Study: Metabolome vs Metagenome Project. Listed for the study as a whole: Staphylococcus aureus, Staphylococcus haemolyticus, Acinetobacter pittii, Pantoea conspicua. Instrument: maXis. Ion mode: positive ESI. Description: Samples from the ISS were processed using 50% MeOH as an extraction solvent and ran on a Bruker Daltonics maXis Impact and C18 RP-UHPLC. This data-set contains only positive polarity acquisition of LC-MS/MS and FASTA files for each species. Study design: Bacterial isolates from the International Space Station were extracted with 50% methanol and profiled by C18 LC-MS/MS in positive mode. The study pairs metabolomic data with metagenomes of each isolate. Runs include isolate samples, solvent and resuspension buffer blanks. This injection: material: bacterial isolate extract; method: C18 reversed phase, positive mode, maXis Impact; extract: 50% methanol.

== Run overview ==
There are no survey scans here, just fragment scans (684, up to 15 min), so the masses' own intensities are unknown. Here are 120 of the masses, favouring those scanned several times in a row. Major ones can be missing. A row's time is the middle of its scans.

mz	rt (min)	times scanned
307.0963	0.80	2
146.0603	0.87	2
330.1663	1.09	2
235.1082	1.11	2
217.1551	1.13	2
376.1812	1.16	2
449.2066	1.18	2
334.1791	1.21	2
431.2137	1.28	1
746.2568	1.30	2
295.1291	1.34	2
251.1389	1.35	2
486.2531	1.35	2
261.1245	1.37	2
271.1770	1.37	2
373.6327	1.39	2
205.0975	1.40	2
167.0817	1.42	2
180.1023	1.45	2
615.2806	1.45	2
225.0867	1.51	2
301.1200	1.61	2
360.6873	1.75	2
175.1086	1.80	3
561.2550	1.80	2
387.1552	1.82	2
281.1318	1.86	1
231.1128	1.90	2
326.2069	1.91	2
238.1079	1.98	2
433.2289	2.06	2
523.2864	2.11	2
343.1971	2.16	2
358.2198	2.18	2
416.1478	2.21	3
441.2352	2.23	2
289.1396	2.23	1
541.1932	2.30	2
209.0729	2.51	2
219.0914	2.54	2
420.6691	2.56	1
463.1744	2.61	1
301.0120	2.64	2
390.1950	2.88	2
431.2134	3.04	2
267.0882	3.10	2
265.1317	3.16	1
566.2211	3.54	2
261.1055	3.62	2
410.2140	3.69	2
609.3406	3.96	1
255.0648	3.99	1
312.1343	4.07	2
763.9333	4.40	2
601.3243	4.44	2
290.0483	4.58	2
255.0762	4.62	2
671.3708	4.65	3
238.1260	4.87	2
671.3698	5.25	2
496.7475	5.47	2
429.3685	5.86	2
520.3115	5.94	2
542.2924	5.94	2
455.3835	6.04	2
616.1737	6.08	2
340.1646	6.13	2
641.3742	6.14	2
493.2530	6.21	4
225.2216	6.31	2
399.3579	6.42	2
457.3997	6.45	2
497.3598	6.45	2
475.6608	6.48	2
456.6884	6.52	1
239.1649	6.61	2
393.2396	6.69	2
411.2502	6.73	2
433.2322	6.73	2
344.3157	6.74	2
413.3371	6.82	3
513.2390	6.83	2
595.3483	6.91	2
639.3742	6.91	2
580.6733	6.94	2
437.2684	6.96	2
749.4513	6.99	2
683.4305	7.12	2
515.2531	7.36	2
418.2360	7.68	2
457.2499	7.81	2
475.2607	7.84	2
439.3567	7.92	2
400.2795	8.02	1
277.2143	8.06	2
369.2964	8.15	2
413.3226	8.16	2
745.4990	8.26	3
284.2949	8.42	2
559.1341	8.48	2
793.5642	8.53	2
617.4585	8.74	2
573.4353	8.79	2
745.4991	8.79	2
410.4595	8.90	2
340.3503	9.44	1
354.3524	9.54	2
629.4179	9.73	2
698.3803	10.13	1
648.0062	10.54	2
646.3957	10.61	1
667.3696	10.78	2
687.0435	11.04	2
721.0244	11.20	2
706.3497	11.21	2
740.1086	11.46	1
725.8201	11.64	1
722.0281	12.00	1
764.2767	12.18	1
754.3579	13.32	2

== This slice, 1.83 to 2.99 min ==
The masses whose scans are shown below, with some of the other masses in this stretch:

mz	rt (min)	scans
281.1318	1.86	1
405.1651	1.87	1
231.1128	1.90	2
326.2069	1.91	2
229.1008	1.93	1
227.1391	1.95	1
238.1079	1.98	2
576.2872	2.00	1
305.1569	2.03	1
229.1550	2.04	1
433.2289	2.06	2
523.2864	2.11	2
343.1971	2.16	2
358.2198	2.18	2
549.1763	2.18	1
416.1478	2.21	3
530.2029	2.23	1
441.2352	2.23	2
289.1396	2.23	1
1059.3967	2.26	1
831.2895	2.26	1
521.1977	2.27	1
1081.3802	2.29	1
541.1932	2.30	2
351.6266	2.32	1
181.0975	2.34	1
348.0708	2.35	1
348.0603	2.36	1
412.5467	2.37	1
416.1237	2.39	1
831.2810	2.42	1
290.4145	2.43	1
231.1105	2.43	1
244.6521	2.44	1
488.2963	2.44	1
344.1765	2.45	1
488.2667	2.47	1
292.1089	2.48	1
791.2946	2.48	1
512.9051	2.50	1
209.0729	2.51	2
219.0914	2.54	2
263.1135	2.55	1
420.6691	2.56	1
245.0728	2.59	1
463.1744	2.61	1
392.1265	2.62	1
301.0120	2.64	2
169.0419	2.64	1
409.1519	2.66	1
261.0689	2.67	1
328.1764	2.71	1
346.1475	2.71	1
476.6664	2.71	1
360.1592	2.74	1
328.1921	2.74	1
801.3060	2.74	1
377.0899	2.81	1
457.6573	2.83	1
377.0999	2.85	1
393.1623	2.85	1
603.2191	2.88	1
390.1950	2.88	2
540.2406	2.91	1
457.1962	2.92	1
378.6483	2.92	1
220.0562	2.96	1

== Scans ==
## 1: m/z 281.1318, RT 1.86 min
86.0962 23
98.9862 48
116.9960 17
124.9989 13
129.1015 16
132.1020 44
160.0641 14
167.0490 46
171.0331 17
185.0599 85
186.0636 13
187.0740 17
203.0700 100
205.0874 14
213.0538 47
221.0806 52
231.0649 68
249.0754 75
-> By mass alone: 86.0962 C5H12N+. No formula scored well. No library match.

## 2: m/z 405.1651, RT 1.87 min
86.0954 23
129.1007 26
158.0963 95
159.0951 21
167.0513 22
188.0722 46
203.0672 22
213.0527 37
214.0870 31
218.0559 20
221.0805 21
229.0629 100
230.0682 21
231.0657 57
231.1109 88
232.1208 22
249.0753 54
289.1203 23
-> By mass alone: 158.0963 C11H12N+, 86.0954 C5H12N+. No formula scored well. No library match.

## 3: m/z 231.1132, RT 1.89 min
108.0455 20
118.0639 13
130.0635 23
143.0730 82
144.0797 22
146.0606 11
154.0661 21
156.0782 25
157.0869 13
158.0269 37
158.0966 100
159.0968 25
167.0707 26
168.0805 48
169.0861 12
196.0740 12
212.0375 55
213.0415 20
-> The ion is C13H15N2O2+. This scan alone may not settle the call.

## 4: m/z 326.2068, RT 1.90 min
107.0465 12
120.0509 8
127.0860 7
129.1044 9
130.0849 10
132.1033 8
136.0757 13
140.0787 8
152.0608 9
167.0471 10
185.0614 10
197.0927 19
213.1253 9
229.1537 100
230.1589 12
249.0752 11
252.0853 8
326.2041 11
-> Ion formula probably C16H28N3O4+. Estimated probability 0.57.
Fragment ions: 326.2041 C16H28N3O4+ precursor; 229.1537 C11H21N2O3+ (C5H7NO lost); 197.0927 C9H13N2O3+ (C7H15NO lost); 136.0757 C8H10NO+ (C8H18N2O3 lost); 127.0860 C6H11N2O+ (C10H17NO3 lost)
Structure candidates for C16H27N3O4 [M+H]+, most likely first: CC(C)C(NC(=O)C1CCN(C(=O)C2CCCN2)CC1)C(=O)O (21%); Pro-Pro-Ile, CCC(C)C(NC(=O)C1CCCN1C(=O)C1CCCN1)C(=O)O (13%); Pro-Pro-Leu, CC(C)CC(NC(=O)C1CCCN1C(=O)C1CCCN1)C(=O)O (6%); not listed (60%)

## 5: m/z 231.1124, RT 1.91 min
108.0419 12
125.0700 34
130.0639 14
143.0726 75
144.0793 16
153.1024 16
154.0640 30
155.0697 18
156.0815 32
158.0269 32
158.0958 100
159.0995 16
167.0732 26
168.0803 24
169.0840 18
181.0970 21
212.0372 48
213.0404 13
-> [M+H]+ of C13H14N2O2; probably Tetrahydroharman-3-carboxylic acid, CC1NC(C(=O)O)Cc2c1[nH]c1ccccc21 or a near isomer. Estimated probability 0.75.
Fragment ions: 181.0970 C9H13N2O2+ (C4H2 lost); 168.0803 C12H10N+ (CH5NO2 lost); 167.0732 C12H9N+•; 158.0958 C11H12N+ (C2H3NO2 lost); 156.0815 C11H10N+ (C2H5NO2 lost); 154.0640 C11H8N+ (C2H7NO2 lost); 143.0726 C10H9N+•; 125.0700 C6H9N2O+ (C7H6O lost)
Structure candidates for C13H14N2O2 [M+H]+, most likely first: Tetrahydroharman-3-carboxylic acid, CC1NC(C(=O)O)Cc2c1[nH]c1ccccc21 (45%); CC1c2c([nH]c3ccccc23)CNC1C(=O)O (4%); CC1NCC(C(=O)O)c2c1[nH]c1ccccc21 (4%); not listed (47%)

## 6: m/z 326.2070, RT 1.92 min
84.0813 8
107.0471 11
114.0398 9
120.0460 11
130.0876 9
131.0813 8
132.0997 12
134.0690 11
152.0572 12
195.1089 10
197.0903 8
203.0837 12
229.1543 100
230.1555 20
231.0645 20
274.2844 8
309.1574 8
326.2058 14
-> Likely formula C16H27N3O4 ([M+H]+, ion C16H28N3O4+). This scan alone may not settle the call. Estimated probability 0.81.
Fragment ions: 326.2058 C16H28N3O4+ precursor; 229.1543 C11H21N2O3+ (C5H7NO lost); 152.0572 C7H8N2O2+•; 131.0813 C5H11N2O2+ (C11H17NO2 lost); 107.0471 C5H5N3+•; 84.0813 C5H10N+
Structure candidates for C16H27N3O4 [M+H]+, most likely first: Pro-Pro-Ile, CCC(C)C(NC(=O)C1CCCN1C(=O)C1CCCN1)C(=O)O (15%); Pro-Pro-Leu, CC(C)CC(NC(=O)C1CCCN1C(=O)C1CCCN1)C(=O)O (14%); CC(C)C(NC(=O)C1CCN(C(=O)C2CCCN2)CC1)C(=O)O (6%); not listed (65%)

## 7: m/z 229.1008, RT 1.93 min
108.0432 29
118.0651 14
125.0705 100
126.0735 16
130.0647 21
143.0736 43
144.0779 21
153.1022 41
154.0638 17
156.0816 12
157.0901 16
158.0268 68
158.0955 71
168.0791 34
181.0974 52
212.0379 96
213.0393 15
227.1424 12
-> The ion is C10H17N2O2S+. This scan alone may not settle the call.

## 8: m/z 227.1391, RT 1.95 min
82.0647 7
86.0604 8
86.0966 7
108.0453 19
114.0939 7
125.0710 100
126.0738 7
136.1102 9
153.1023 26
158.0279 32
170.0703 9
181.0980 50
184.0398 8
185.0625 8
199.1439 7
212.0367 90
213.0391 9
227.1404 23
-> Likely formula C11H18N2O3 ([M+H]+, ion C11H19N2O3+). This scan alone may not settle the call. Estimated probability 0.86.
Fragment ions: 227.1404 C11H19N2O3+ precursor; 199.1439 C10H19N2O2+ (CO lost); 181.0980 C9H13N2O2+ (C2H6O lost); 153.1023 C8H13N2O+ (C3H6O2 lost); 125.0710 C6H9N2O+ (C5H10O2 lost); 108.0453 C6H6NO+ (C5H13NO2 lost); 86.0966 C5H12N+ (C6H7NO3 lost); 86.0604 C4H8NO+ (C7H11NO2 lost); 82.0647 C5H8N+ (C6H11NO3 lost)

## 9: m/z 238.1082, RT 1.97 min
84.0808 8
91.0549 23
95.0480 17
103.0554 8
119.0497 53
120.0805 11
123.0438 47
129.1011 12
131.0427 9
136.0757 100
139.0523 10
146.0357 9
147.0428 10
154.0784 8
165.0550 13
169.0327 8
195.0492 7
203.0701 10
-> Likely formula C12H15NO4 ([M+H]+, ion C12H16NO4+). Estimated probability 0.73.
Fragment ions: 203.0701 C12H11O3+ (H2O + NH3 lost); 165.0550 C9H9O3+ (C3H7NO lost); 136.0757 C8H10NO+ (C4H6O3 lost); 123.0438 C7H7O2+ (C5H9NO2 lost); 120.0805 C8H10N+ (C4H6O4 lost); 119.0497 C8H7O+ (C4H9NO3 lost); 91.0549 C7H7+ (C5H9NO4 lost); 84.0808 C5H10N+ (C7H6O4 lost)

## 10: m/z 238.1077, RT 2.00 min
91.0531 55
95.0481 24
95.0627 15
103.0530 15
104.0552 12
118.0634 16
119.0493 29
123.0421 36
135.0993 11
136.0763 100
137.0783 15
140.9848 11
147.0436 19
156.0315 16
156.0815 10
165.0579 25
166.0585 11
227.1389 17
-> Likely formula C12H15NO4 ([M+H]+, ion C12H16NO4+). Estimated probability 0.83. Class: Carboxylic acids and derivatives.
Fragment ions: 165.0579 C12H7N+•; 156.0815 C11H10N+; 147.0436 C9H7O2+ (C3H9NO2 lost); 136.0763 C8H10NO+ (C4H6O3 lost); 119.0493 C8H7O+ (C4H9NO3 lost); 95.0481 C6H7O+ (C6H9NO3 lost); 91.0531 C7H7+ (C5H9NO4 lost)

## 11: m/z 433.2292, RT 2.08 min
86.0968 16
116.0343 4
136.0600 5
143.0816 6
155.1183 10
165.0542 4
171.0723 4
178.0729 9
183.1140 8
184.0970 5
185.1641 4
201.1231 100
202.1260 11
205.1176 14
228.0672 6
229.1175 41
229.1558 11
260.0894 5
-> By mass alone: 155.1183 C8H15N2O+, 86.0968 C5H12N+. No formula scored well. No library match.

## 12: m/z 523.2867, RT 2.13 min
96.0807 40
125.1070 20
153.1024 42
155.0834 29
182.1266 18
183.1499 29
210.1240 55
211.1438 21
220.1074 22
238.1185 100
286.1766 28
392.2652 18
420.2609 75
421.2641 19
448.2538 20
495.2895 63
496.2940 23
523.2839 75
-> Mass differences fit CO to 495.2895, C2H5NO2 to 448.2538. By mass alone: 153.1024 C8H13N2O+, 125.1070 C7H13N2+, 96.0807 C6H10N+. No formula scored well. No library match.

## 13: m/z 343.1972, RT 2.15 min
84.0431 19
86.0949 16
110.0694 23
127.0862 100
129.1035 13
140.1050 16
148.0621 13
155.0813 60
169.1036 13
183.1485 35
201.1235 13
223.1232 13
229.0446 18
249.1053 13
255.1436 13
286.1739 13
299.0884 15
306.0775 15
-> Ion formula probably C15H27N4O5+. This scan alone may not settle the call. Estimated probability 0.81.
Fragment ions: 255.1436 C11H19N4O3+ (C4H8O2 lost); 201.1235 C9H17N2O3+ (C6H10N2O2 lost); 183.1485 C10H19N2O+ (C5H8N2O4 lost); 155.0813 C7H11N2O2+ (C8H16N2O3 lost); 148.0621 C8H8N2O+•; 127.0862 C6H11N2O+

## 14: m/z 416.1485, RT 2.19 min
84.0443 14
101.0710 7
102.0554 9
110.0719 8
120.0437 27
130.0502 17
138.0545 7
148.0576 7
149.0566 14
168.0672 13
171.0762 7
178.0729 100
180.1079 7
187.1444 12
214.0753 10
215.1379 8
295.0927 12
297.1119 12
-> By mass alone: 171.0762 C7H11N2O3+, 130.0502 C5H8NO3+, 102.0554 C4H8NO2+, 101.0710 C4H9N2O+, 84.0443 C4H6NO+. No formula scored well. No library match.

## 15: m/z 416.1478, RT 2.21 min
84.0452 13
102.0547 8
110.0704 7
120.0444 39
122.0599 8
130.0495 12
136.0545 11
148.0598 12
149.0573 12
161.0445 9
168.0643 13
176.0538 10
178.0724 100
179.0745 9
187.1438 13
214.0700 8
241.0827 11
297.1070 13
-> By mass alone: 130.0495 C5H8NO3+, 110.0704 C5H8N3+, 102.0547 C4H8NO2+, 84.0452 C4H6NO+. Ranked ion formulas (unconfirmed): C17H26N3O7S+, score 0.10. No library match.

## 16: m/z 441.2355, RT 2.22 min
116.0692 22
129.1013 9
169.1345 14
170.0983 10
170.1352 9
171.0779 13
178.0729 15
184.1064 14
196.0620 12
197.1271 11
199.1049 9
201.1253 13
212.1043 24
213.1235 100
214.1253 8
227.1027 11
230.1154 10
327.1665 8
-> Ion formula probably C20H33N4O7+. Estimated probability 0.59.
Fragment ions: 327.1665 C14H23N4O5+ (C6H10O2 lost); 227.1027 C10H15N2O4+; 213.1235 C10H17N2O3+; 201.1253 C12H15N3+•; 197.1271 C10H17N2O2+; 196.0620 C12H8N2O+•; 178.0729 C9H10N2O2+•; 171.0779 C10H9N3+•; 129.1013 C6H13N2O+

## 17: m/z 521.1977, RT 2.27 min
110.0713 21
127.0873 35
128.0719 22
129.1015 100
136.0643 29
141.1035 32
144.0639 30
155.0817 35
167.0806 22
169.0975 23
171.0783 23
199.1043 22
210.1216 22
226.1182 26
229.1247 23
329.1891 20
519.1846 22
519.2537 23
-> By mass alone: 127.0873 C6H11N2O+. No formula scored well. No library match.

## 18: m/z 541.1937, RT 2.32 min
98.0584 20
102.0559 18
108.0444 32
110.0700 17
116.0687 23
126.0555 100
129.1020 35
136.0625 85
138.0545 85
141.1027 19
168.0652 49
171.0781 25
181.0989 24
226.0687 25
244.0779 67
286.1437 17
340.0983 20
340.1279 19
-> By mass alone: 141.1027 C7H13N2O+, 126.0555 C6H8NO2+. No formula scored well. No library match.

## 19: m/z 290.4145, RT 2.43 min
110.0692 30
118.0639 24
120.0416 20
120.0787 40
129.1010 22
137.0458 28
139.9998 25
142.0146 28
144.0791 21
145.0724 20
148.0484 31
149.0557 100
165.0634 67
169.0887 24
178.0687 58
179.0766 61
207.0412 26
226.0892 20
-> No formula scored well. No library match.

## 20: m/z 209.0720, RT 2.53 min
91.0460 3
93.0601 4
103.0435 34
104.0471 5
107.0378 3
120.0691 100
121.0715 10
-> Ranked ion formulas (unconfirmed): C10H10FN2O2+, score 0.08. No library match.

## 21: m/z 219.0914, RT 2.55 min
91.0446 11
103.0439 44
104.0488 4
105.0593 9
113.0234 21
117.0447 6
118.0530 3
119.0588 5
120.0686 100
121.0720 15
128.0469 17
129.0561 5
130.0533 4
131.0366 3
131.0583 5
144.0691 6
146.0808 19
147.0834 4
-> By mass alone: 146.0808 C6H12NO3+. No formula scored well. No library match.

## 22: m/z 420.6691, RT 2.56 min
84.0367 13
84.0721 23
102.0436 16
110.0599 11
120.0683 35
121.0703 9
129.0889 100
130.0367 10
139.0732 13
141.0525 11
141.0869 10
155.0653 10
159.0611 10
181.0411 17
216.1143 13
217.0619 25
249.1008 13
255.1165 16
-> No formula scored well. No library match.

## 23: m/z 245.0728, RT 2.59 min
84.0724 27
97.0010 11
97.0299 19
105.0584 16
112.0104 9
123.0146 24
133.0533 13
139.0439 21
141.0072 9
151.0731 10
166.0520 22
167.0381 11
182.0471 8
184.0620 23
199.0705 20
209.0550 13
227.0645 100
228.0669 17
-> Ranked ion formulas (unconfirmed): C13H13N2OS+, score 0.16. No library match.

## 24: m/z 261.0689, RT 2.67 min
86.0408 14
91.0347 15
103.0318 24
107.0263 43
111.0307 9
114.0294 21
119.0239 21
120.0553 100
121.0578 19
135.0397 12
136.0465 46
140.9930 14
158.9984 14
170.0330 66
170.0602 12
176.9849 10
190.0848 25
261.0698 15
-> No formula scored well. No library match.

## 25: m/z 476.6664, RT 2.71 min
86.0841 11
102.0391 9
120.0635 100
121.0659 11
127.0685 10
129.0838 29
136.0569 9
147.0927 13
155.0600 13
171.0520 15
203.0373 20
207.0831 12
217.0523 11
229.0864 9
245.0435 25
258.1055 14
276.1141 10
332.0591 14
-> No formula scored well. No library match.

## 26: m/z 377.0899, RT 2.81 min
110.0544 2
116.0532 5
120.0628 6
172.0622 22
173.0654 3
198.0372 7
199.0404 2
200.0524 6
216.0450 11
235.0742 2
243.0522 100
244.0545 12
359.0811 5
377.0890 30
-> No formula scored well. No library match.

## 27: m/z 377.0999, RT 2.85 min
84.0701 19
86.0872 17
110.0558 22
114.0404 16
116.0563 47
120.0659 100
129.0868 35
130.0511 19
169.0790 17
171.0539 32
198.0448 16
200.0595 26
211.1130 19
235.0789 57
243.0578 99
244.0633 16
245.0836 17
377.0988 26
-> By mass alone: 120.0659 C4H10NO3+. No formula scored well. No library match.

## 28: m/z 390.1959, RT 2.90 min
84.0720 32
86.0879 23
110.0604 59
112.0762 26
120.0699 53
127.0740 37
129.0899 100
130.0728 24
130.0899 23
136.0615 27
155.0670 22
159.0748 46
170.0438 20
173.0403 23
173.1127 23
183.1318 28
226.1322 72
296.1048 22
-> By mass alone: 112.0762 C6H10NO+, 110.0604 C6H8NO+. No formula scored well. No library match.

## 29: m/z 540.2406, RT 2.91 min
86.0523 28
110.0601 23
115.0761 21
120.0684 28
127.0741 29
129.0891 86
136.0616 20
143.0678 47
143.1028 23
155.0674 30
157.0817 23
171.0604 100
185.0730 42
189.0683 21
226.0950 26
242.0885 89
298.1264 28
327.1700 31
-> By mass alone: 115.0761 C6H11O2+, 110.0601 C6H8NO+. No formula scored well. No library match.

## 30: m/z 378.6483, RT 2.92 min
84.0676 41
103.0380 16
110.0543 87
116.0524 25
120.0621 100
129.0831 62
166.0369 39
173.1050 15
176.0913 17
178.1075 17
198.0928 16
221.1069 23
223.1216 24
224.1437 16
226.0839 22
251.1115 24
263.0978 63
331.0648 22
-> By mass alone: 103.0380 C4H7O3+. No formula scored well. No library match.

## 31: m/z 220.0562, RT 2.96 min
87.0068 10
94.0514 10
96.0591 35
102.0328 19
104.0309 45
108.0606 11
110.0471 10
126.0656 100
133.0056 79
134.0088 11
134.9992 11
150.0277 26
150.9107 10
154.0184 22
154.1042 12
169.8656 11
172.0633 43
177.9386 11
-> By mass alone: 87.0068 C3H3O3+. No formula scored well. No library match.

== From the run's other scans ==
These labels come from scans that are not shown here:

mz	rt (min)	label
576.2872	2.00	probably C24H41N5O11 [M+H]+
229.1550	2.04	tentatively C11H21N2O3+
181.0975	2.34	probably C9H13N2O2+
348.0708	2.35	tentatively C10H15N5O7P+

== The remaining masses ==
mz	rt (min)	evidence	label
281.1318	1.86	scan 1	not assigned
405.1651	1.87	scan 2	not assigned
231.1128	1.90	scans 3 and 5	likely Tetrahydroharman-3-carboxylic acid or an isomer, C13H14N2O2 [M+H]+
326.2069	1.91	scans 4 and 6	probably C16H27N3O4 [M+H]+
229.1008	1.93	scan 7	probably C10H17N2O2S+
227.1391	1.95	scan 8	probably C11H18N2O3 [M+H]+
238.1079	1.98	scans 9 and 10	probably C12H15NO4 [M+H]+
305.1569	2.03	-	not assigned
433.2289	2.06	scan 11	not assigned
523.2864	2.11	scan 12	not assigned
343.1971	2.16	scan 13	tentatively C15H27N4O5+
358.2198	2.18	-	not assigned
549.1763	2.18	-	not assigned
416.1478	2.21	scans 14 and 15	not assigned
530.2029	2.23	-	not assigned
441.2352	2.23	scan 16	tentatively C20H33N4O7+
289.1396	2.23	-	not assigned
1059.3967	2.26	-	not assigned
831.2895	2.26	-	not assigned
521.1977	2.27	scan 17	not assigned
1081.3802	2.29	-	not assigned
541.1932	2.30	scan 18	not assigned
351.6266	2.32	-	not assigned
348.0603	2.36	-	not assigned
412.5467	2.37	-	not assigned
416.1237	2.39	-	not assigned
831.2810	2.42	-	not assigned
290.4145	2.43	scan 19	not assigned
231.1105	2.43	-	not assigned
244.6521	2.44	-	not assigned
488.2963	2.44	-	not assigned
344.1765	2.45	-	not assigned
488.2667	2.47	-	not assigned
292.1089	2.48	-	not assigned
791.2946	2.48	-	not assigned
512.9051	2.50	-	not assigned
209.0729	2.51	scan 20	not assigned
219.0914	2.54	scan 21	not assigned
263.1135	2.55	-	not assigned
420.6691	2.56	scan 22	not assigned
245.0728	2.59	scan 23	not assigned
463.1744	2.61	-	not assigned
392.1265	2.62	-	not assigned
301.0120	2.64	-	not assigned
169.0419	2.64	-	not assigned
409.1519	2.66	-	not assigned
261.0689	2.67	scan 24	not assigned
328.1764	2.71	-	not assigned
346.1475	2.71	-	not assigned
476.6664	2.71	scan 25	not assigned
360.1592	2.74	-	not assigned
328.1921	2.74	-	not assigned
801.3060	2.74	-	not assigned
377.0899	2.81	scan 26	not assigned
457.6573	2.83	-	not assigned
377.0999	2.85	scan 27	not assigned
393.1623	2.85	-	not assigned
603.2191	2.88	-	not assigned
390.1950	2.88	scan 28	not assigned
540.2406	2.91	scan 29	not assigned
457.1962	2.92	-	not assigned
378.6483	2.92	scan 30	not assigned
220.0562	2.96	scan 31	not assigned